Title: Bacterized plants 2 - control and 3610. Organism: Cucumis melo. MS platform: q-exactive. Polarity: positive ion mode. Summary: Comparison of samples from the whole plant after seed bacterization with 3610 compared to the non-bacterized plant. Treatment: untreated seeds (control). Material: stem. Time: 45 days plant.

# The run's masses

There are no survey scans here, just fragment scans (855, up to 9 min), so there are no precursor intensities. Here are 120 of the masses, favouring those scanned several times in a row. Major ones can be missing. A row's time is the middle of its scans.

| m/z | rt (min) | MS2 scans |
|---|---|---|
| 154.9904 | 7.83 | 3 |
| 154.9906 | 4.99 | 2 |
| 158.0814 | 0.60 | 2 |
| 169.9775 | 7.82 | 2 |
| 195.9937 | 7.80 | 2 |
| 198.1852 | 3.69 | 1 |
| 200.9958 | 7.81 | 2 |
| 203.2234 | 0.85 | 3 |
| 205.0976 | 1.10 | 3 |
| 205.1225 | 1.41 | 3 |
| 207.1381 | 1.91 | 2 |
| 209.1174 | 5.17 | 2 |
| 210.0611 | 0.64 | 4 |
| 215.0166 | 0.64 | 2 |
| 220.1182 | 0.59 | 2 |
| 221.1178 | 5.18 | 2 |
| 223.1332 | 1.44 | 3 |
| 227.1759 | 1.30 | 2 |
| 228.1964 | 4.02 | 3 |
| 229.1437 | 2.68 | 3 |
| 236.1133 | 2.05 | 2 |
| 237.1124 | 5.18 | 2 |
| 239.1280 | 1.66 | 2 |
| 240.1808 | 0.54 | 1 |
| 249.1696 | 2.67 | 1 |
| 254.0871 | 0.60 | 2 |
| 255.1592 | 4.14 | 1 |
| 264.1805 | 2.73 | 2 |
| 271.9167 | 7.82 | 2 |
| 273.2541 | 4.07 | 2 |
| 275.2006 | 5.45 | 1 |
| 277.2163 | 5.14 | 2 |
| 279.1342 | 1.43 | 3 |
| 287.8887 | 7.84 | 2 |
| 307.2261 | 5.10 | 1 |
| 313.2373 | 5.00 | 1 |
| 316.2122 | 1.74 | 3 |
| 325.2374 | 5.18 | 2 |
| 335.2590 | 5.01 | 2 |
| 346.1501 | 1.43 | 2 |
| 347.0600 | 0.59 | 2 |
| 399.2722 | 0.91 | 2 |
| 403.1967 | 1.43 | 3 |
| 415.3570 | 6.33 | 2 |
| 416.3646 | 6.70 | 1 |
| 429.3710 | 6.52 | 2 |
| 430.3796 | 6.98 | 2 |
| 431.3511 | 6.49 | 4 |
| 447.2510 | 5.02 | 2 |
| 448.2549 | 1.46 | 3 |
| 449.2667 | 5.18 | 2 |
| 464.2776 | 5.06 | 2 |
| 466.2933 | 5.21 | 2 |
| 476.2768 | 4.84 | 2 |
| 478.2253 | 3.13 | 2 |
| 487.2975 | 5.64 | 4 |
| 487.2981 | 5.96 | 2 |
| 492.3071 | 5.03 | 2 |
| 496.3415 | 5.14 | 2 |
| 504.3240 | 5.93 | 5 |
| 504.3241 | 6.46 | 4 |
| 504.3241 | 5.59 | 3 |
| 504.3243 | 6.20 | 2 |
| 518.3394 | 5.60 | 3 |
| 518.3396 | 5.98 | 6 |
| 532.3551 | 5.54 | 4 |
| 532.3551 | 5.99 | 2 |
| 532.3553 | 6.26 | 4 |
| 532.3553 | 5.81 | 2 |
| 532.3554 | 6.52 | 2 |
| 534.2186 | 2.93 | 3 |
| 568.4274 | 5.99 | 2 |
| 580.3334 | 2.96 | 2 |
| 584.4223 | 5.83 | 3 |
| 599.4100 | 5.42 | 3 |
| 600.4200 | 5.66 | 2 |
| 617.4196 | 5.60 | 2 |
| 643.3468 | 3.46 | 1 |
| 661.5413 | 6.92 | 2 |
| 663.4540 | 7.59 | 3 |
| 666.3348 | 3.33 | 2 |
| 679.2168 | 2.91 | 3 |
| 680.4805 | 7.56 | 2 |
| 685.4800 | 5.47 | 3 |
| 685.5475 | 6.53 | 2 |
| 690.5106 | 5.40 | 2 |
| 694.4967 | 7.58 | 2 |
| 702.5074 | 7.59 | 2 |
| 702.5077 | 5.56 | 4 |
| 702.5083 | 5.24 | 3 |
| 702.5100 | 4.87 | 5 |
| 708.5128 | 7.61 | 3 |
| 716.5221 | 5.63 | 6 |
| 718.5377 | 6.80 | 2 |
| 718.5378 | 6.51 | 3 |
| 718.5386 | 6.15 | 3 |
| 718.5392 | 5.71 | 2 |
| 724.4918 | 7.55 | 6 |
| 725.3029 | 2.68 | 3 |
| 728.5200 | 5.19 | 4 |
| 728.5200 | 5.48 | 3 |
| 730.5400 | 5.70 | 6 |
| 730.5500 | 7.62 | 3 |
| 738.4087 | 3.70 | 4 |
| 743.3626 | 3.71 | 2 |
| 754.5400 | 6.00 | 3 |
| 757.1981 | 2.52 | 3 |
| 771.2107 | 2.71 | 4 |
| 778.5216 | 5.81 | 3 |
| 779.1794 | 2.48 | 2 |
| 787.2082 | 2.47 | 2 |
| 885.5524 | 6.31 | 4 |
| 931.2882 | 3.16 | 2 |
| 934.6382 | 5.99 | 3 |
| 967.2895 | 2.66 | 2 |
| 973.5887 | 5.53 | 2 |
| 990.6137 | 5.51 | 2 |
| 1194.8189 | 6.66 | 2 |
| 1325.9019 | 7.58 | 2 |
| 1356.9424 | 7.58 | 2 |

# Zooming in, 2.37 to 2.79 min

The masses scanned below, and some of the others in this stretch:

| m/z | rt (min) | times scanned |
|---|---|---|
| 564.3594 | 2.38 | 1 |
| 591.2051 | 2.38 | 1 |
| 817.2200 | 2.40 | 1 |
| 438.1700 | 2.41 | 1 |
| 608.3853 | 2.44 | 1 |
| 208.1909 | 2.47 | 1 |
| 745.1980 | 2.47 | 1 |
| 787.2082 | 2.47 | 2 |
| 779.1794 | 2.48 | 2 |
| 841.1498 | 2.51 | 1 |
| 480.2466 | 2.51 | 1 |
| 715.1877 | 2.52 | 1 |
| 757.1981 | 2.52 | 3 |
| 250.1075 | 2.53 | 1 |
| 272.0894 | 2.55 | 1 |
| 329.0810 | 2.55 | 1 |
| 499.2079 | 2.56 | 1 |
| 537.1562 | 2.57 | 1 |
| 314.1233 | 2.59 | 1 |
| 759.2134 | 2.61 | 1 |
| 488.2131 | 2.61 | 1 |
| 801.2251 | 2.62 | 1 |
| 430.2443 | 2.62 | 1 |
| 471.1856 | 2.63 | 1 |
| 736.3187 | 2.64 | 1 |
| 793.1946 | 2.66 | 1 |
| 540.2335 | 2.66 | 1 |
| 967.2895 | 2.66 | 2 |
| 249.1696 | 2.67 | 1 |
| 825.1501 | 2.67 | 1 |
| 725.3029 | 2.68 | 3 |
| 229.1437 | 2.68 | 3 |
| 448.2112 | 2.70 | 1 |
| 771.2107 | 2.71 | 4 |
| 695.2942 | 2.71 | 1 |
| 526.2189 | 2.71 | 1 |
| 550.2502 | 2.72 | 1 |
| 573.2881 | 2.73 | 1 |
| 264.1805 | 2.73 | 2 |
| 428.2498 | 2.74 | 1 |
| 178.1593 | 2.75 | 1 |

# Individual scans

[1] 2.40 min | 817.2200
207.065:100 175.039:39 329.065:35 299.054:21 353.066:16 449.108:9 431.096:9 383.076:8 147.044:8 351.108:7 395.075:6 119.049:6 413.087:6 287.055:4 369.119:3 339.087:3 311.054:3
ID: [M+H]+ of C38H40O20; a weak lead is 7-O-(6-sinapoylglucosyl)isoorientin, COc1cc(C=CC(=O)OCC2OC(Oc3cc4oc(-c5ccc(O)c(O)c5)cc(=O)c4c(O)c3C3OC(CO)C(O)C(O)C3O)C(O)C(O)C2O)cc(OC)c1O or something close to it. Likely class: Flavonoids.
Peak formulas, by exact mass: 449.108 = C21H21O11+; 431.096 = C21H19O10+; 413.087 = C21H17O9+; 395.075 = C21H15O8+; 383.076 = C20H15O8+; 353.066 = C19H13O7+; 351.108 = C17H19O8+; 329.065 = C17H13O7+; 299.054 = C16H11O6+; 287.055 = C15H11O6+; 207.065 = C11H11O4+; 175.039 = C10H7O3+; 147.044 = C9H7O2+; 119.049 = C8H7O+
Ranked candidates for C38H40O20 [M+H]+: 7-O-(6-sinapoylglucosyl)isoorientin, COc1cc(C=CC(=O)OCC2OC(Oc3cc4oc(-c5ccc(O)c(O)c5)cc(=O)c4c(O)c3C3OC(CO)C(O)C(O)C3O)C(O)C(O)C2O)cc(OC)c1O, p=0.27; other, p=0.73

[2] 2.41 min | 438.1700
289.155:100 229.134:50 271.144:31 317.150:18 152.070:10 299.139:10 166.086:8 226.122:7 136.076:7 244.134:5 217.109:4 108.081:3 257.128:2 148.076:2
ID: Formula candidates: C20H28N3O6S+, score 0.68. If right, neutral C20H27N3O6S, [M+H]+. Under C20H28N3O6S+: fragments: 317.150 C17H21N2O4+, 299.139 C17H19N2O3+, 289.155 C16H21N2O3+, 271.144 C16H19N2O2+, 244.134 C15H18NO2+, 229.134 C14H17N2O+, 166.086 C9H12NO2+, 152.070 C8H10NO2+, 136.076 C8H10NO+.

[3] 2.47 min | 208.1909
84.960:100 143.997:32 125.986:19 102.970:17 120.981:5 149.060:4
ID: Ion formula probably C10H26NO3+. This spectrum alone may not be enough to confirm it. Some main peaks are unassigned, so the spectrum may be mixed.

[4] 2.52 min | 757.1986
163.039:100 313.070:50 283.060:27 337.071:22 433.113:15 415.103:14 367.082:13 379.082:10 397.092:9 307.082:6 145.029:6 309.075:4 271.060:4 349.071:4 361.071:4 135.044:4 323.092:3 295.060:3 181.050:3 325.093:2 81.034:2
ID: [M+H]+ of C36H36O18; a weak lead is O=C(C=Cc1ccc(O)c(O)c1)OCC1OC(OC2C(c3c(O)cc4oc(-c5ccc(O)cc5)cc(=O)c4c3O)OC(CO)C(O)C2O)C(O)C(O)C1O or something close to it. Likely class: Flavonoids.
Peak formulas, by exact mass: 433.113 = C21H21O10+; 415.103 = C21H19O9+; 397.092 = C21H17O8+; 379.082 = C21H15O7+; 367.082 = C20H15O7+; 337.071 = C19H13O6+; 313.070 = C17H13O6+; 309.075 = C18H13O5+; 307.082 = C15H15O7+; 283.060 = C16H11O5+; 271.060 = C15H11O5+; 163.039 = C9H7O3+; 145.029 = C9H5O2+
Ranked candidates for C36H36O18 [M+H]+: O=C(C=Cc1ccc(O)c(O)c1)OCC1OC(OC2C(c3c(O)cc4oc(-c5ccc(O)cc5)cc(=O)c4c3O)OC(CO)C(O)C2O)C(O)C(O)C1O, p=0.23; Isovitexin 7-O-(6'''-caffeoyl)-glucopyranoside, O=C(C=Cc1ccc(O)c(O)c1)OCC1OC(Oc2cc3oc(-c4ccc(O)cc4)cc(=O)c3c(O)c2C2OC(CO)C(O)C(O)C2O)C(O)C(O)C1O, p=0.08; other, p=0.69

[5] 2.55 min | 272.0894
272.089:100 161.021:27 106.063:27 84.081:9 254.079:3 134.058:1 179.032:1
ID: C13H15NNaO4+; most likely C13H15NO4 as [M+Na]+. No structure assigned.
Peak formulas, by exact mass: 272.089 = C13H15NNaO4+ precursor; 254.079 = C13H13NNaO3+ loss of H2O; 161.021 = C7H6NaO3+; 106.063 = C5H9NNa+; 84.081 = C5H10N+
Ranked candidates for C13H15NO4 [M+Na]+: 1-(3-hydroxybenzoyl)piperidine-2-carboxylic acid, O=C(O)C1CCCCN1C(=O)c1cccc(O)c1, p=0.17; other, p=0.83

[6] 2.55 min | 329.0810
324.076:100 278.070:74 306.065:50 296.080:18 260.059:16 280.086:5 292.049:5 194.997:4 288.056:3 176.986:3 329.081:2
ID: Reads as metal adduct ion.

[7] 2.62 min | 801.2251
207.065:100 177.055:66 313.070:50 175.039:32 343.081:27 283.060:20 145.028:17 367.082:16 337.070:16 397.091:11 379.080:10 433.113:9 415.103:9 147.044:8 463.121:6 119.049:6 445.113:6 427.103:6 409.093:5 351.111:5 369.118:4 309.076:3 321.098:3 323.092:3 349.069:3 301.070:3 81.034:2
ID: [M+H]+ of C38H40O19; a weak lead is 6'''-O-Sinapoylsaponarin, COc1cc(C=CC(=O)OCC2OC(Oc3cc4oc(-c5ccc(O)cc5)cc(=O)c4c(O)c3C3OC(CO)C(O)C(O)C3O)C(O)C(O)C2O)cc(OC)c1O or something close to it.
Peak formulas, by exact mass: 445.113 = C22H21O10+; 433.113 = C21H21O10+; 427.103 = C22H19O9+; 415.103 = C21H19O9+; 409.093 = C22H17O8+; 397.091 = C21H17O8+; 379.080 = C21H15O7+; 369.118 = C17H21O9+; 367.082 = C20H15O7+; 343.081 = C18H15O7+; 337.070 = C19H13O6+; 313.070 = C17H13O6+; 283.060 = C16H11O5+; 207.065 = C11H11O4+; 177.055 = C10H9O3+; 175.039 = C10H7O3+; 147.044 = C9H7O2+; 145.028 = C9H5O2+; 119.049 = C8H7O+
Ranked candidates for C38H40O19 [M+H]+: 6'''-O-Sinapoylsaponarin, COc1cc(C=CC(=O)OCC2OC(Oc3cc4oc(-c5ccc(O)cc5)cc(=O)c4c(O)c3C3OC(CO)C(O)C(O)C3O)C(O)C(O)C2O)cc(OC)c1O, p=0.15; 2''-O-(6-sinapoylglucosyl)isovitexin, COc1cc(C=CC(=O)OCC2OC(OC3C(c4c(O)cc5oc(-c6ccc(O)cc6)cc(=O)c5c4O)OC(CO)C(O)C3O)C(O)C(O)C2O)cc(OC)c1O, p=0.09; other, p=0.76

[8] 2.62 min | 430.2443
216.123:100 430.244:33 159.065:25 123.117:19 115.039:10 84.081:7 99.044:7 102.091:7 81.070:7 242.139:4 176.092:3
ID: Likely COC(=O)CCC(=O)OCCN1C(C)(C)CC(OC(=O)CCC(=O)OC)CC1(C)C (C21H35NO8, [M+H]+). Likely class: Carboxylic acids and derivatives.
Peak formulas, by exact mass: 430.244 = C21H36NO8+ precursor; 216.123 = C10H18NO4+; 159.065 = C7H11O4+ (piece *CCOC(=O)CCC(=O)OC); 123.117 = C9H15+; 115.039 = C5H7O3+ (piece *C(=O)CCC(=O)OC); 102.091 = C5H12NO+; 99.044 = C5H7O2+; 84.081 = C5H10N+ tetrahydropyridinium (piperidine type); 81.070 = C6H9+
Ranked candidates for C21H35NO8 [M+H]+: COC(=O)CCC(=O)OCCN1C(C)(C)CC(OC(=O)CCC(=O)OC)CC1(C)C, p=0.78; other, p=0.22

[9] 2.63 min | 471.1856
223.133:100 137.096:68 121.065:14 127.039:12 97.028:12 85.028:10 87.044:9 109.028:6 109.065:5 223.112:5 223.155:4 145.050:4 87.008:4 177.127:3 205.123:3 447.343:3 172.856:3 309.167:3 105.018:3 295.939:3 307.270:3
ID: Ion formula probably C22H31O11+.
Peak formulas, by exact mass: 223.133 = C13H19O3+; 223.112 = C16H15O+; 137.096 = C9H13O+; 127.039 = C6H7O3+; 121.065 = C8H9O+; 109.065 = C7H9O+; 109.028 = C6H5O2+; 97.028 = C5H5O2+; 87.044 = C4H7O2+; 85.028 = C4H5O2+

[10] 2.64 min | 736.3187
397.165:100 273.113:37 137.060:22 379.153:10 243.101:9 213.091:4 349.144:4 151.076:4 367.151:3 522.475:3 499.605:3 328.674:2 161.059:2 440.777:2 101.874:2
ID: Ion formula probably C37H46N5O11+. This ion alone may not settle the call.
Peak formulas, by exact mass: 379.153 = C23H23O5+; 243.101 = C15H15O3+; 213.091 = C14H13O2+; 151.076 = C9H11O2+; 137.060 = C8H9O2+

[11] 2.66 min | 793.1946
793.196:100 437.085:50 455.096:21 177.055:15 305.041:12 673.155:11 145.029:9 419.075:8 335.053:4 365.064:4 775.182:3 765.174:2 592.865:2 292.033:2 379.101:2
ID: C37H38NaO18+; most likely C37H38O18 as [M+Na]+. No structure assigned. Likely class: Flavonoids.
Peak formulas, by exact mass: 793.196 = C37H38NaO18+ precursor; 775.182 = C37H36NaO17+ loss of H2O; 437.085 = C21H18NaO9+; 379.101 = C16H20NaO9+; 365.064 = C18H14NaO7+; 335.053 = C17H12NaO6+; 305.041 = C16H10NaO5+; 177.055 = C10H9O3+; 145.029 = C9H5O2+
Ranked candidates for C37H38O18 [M+Na]+: 2''-O-(6-feruloylglucosyl)isovitexin, COc1cc(C=CC(=O)OCC2OC(OC3C(c4c(O)cc5oc(-c6ccc(O)cc6)cc(=O)c5c4O)OC(CO)C(O)C3O)C(O)C(O)C2O)ccc1O, p=0.27; 6'''-Feruloylsaponarin, COc1cc(C=CC(=O)OCC2OC(Oc3cc4oc(-c5ccc(O)cc5)cc(=O)c4c(O)c3C3OC(CO)C(O)C(O)C3O)C(O)C(O)C2O)ccc1O, p=0.12; other, p=0.61

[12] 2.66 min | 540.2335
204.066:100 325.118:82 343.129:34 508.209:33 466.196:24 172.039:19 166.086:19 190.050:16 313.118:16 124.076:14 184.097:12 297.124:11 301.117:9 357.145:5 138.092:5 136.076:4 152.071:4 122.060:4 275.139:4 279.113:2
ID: Ion formula probably C28H34N3O8+.
Peak formulas, by exact mass: 508.209 = C27H30N3O7+ loss of CH4O; 466.196 = C25H28N3O6+ loss of C3H6O2; 357.145 = C19H21N2O5+; 343.129 = C18H19N2O5+; 325.118 = C18H17N2O4+; 313.118 = C17H17N2O4+; 301.117 = C16H17N2O4+; 297.124 = C17H17N2O3+; 204.066 = C11H10NO3+; 190.050 = C10H8NO3+; 184.097 = C9H14NO3+; 172.039 = C10H6NO2+; 166.086 = C9H12NO2+; 152.071 = C8H10NO2+; 138.092 = C8H12NO+; 136.076 = C8H10NO+; 124.076 = C7H10NO+; 122.060 = C7H8NO+

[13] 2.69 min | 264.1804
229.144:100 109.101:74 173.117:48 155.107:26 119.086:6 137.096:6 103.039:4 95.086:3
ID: Tentatively the lipid MG 9:1;O (C12H22O5, [M+NH4]+).
Peak formulas, by exact mass: 229.144 = C12H21O4+ loss of H2O + NH3; 173.117 = C9H17O3+ loss of C3H9NO2; 155.107 = C9H15O2+; 137.096 = C9H13O+; 119.086 = C9H11+; 109.101 = C8H13+

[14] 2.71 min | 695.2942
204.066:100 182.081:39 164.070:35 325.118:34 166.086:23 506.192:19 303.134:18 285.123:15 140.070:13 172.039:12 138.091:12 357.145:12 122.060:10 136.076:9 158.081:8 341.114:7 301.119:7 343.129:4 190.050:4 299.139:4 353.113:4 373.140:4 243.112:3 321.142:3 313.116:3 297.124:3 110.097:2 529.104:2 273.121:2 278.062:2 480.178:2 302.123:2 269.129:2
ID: C35H43N4O11+; most likely C35H42N4O11 as [M+H]+. No structure assigned.
Peak formulas, by exact mass: 506.192 = C27H28N3O7+; 357.145 = C19H21N2O5+; 343.129 = C18H19N2O5+; 341.114 = C18H17N2O5+; 325.118 = C18H17N2O4+; 303.134 = C16H19N2O4+; 301.119 = C16H17N2O4+; 285.123 = C16H17N2O3+; 204.066 = C11H10NO3+; 190.050 = C10H8NO3+; 182.081 = C9H12NO3+; 172.039 = C10H6NO2+; 166.086 = C9H12NO2+; 164.070 = C9H10NO2+; 158.081 = C7H12NO3+; 140.070 = C7H10NO2+; 138.091 = C8H12NO+; 136.076 = C8H10NO+; 122.060 = C7H8NO+

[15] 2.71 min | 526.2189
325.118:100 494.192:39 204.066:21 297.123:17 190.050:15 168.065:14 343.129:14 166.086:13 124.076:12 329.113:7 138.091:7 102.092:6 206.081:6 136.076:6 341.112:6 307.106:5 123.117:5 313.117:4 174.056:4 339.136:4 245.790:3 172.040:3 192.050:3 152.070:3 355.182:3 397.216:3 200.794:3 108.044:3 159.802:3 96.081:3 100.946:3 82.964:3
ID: C27H32N3O8+; most likely C27H31N3O8 as [M+H]+. No structure assigned.
Peak formulas, by exact mass: 494.192 = C26H28N3O7+ loss of CH4O; 343.129 = C18H19N2O5+; 329.113 = C17H17N2O5+; 325.118 = C18H17N2O4+; 313.117 = C17H17N2O4+; 297.123 = C17H17N2O3+; 206.081 = C11H12NO3+; 204.066 = C11H10NO3+; 190.050 = C10H8NO3+; 174.056 = C10H8NO2+; 168.065 = C8H10NO3+; 166.086 = C9H12NO2+; 138.091 = C8H12NO+; 136.076 = C8H10NO+; 124.076 = C7H10NO+; 123.117 = C9H15+; 102.092 = C5H12NO+

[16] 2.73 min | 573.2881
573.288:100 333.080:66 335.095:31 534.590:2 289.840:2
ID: C26H46NaO12+; most likely C26H46O12 as [M+Na]+. No structure assigned.
Peak formulas, by exact mass: 573.288 = C26H46NaO12+ precursor; 335.095 = C11H20NaO10+; 333.080 = C11H18NaO10+

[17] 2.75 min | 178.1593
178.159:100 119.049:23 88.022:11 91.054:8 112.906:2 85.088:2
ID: Ion formula probably C12H20N+.

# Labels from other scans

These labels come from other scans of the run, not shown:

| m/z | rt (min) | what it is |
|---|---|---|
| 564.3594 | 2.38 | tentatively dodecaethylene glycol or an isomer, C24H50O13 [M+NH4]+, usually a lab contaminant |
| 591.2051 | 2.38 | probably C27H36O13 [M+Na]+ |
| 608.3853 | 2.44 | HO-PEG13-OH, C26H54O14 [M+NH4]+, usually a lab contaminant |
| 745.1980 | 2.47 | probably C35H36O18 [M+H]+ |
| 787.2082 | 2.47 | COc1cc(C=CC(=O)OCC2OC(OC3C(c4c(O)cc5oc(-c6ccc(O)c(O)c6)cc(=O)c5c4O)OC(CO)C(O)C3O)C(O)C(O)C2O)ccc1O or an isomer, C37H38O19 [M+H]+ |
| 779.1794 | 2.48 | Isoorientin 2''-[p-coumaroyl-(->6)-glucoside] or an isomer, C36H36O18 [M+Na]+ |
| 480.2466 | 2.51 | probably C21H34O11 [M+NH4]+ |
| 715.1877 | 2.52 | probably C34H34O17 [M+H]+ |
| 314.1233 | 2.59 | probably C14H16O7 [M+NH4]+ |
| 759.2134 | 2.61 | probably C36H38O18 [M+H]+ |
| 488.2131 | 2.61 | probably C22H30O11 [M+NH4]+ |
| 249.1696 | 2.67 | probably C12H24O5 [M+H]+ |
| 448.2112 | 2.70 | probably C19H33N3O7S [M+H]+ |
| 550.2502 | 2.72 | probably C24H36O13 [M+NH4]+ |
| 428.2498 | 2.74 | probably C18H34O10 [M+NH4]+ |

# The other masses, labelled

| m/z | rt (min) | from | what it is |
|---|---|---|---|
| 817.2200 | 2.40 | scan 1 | tentatively 7-O-(6-sinapoylglucosyl)isoorientin or an isomer, C38H40O20 [M+H]+ |
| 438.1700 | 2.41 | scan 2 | unknown |
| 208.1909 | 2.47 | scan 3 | tentatively C10H26NO3+ (the spectrum may be mixed) |
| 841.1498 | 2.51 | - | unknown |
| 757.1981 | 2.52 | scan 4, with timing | tentatively O=C(C=Cc1ccc(O)c(O)c1)OCC1OC(OC2C(c3c(O)cc4oc(-c5ccc(O)cc5)cc(=O)c4c3O)OC(CO)C(O)C2O)C(O)C(O)C1O or an isomer, C36H36O18 [M+H]+, though it may just be [M+H]+ of the molecule that gives 779.1794 (C36H36O18) |
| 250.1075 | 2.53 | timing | probably [M+H]+ of the molecule that gives 272.0894 (C13H15NO4) |
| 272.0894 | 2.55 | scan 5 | probably C13H15NO4 [M+Na]+ |
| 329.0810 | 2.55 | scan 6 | probably a metal adduct ion |
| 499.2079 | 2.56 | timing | probably [2M+H]+ of the molecule that gives 272.0894 (C13H15NO4) |
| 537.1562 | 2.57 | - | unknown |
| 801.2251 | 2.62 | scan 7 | tentatively 6'''-O-Sinapoylsaponarin or an isomer, C38H40O19 [M+H]+ |
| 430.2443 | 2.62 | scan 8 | likely COC(=O)CCC(=O)OCCN1C(C)(C)CC(OC(=O)CCC(=O)OC)CC1(C)C, C21H35NO8 [M+H]+, usually a lab contaminant |
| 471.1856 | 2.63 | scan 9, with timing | probably [M+H]+ of the molecule that gives 488.2131 (C22H30O11) |
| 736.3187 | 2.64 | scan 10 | tentatively C37H46N5O11+ |
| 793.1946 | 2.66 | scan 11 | probably C37H38O18 [M+Na]+ |
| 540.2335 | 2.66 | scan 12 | tentatively C28H34N3O8+ |
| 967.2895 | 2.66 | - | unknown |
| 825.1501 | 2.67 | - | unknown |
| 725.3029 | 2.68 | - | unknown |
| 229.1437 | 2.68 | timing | probably [M+H-H2O]+ of the molecule that gives 264.1805 (tentatively MG 9:1;O) |
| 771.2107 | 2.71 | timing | probably [M+H]+ of the molecule that gives 793.1946 (C37H38O18) |
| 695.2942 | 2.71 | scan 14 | probably C35H42N4O11 [M+H]+ |
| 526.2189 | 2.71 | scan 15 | probably C27H31N3O8 [M+H]+ |
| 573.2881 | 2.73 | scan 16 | probably C26H46O12 [M+Na]+ |
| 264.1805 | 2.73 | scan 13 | tentatively MG 9:1;O, C12H22O5 [M+NH4]+ |
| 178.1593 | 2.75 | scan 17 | tentatively C12H20N+ |

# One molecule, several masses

- At 2.55 min, 3 masses probably come from one molecule, C13H15NO4: 272.0894 [M+Na]+, 250.1075 [M+H]+ and 499.2079 [2M+H]+.
- At 2.61 min, 2 masses probably come from one molecule, C22H30O11: 488.2131 [M+NH4]+ and 471.1856 [M+H]+.
- At 2.66 min, 2 masses probably come from one molecule, C37H38O18: 793.1946 [M+Na]+ and 771.2107 [M+H]+.
- At 2.73 min, 2 masses probably come from one molecule, tentatively MG 9:1;O (C12H22O5): 264.1805 [M+NH4]+ and 229.1437 [M+H-H2O]+.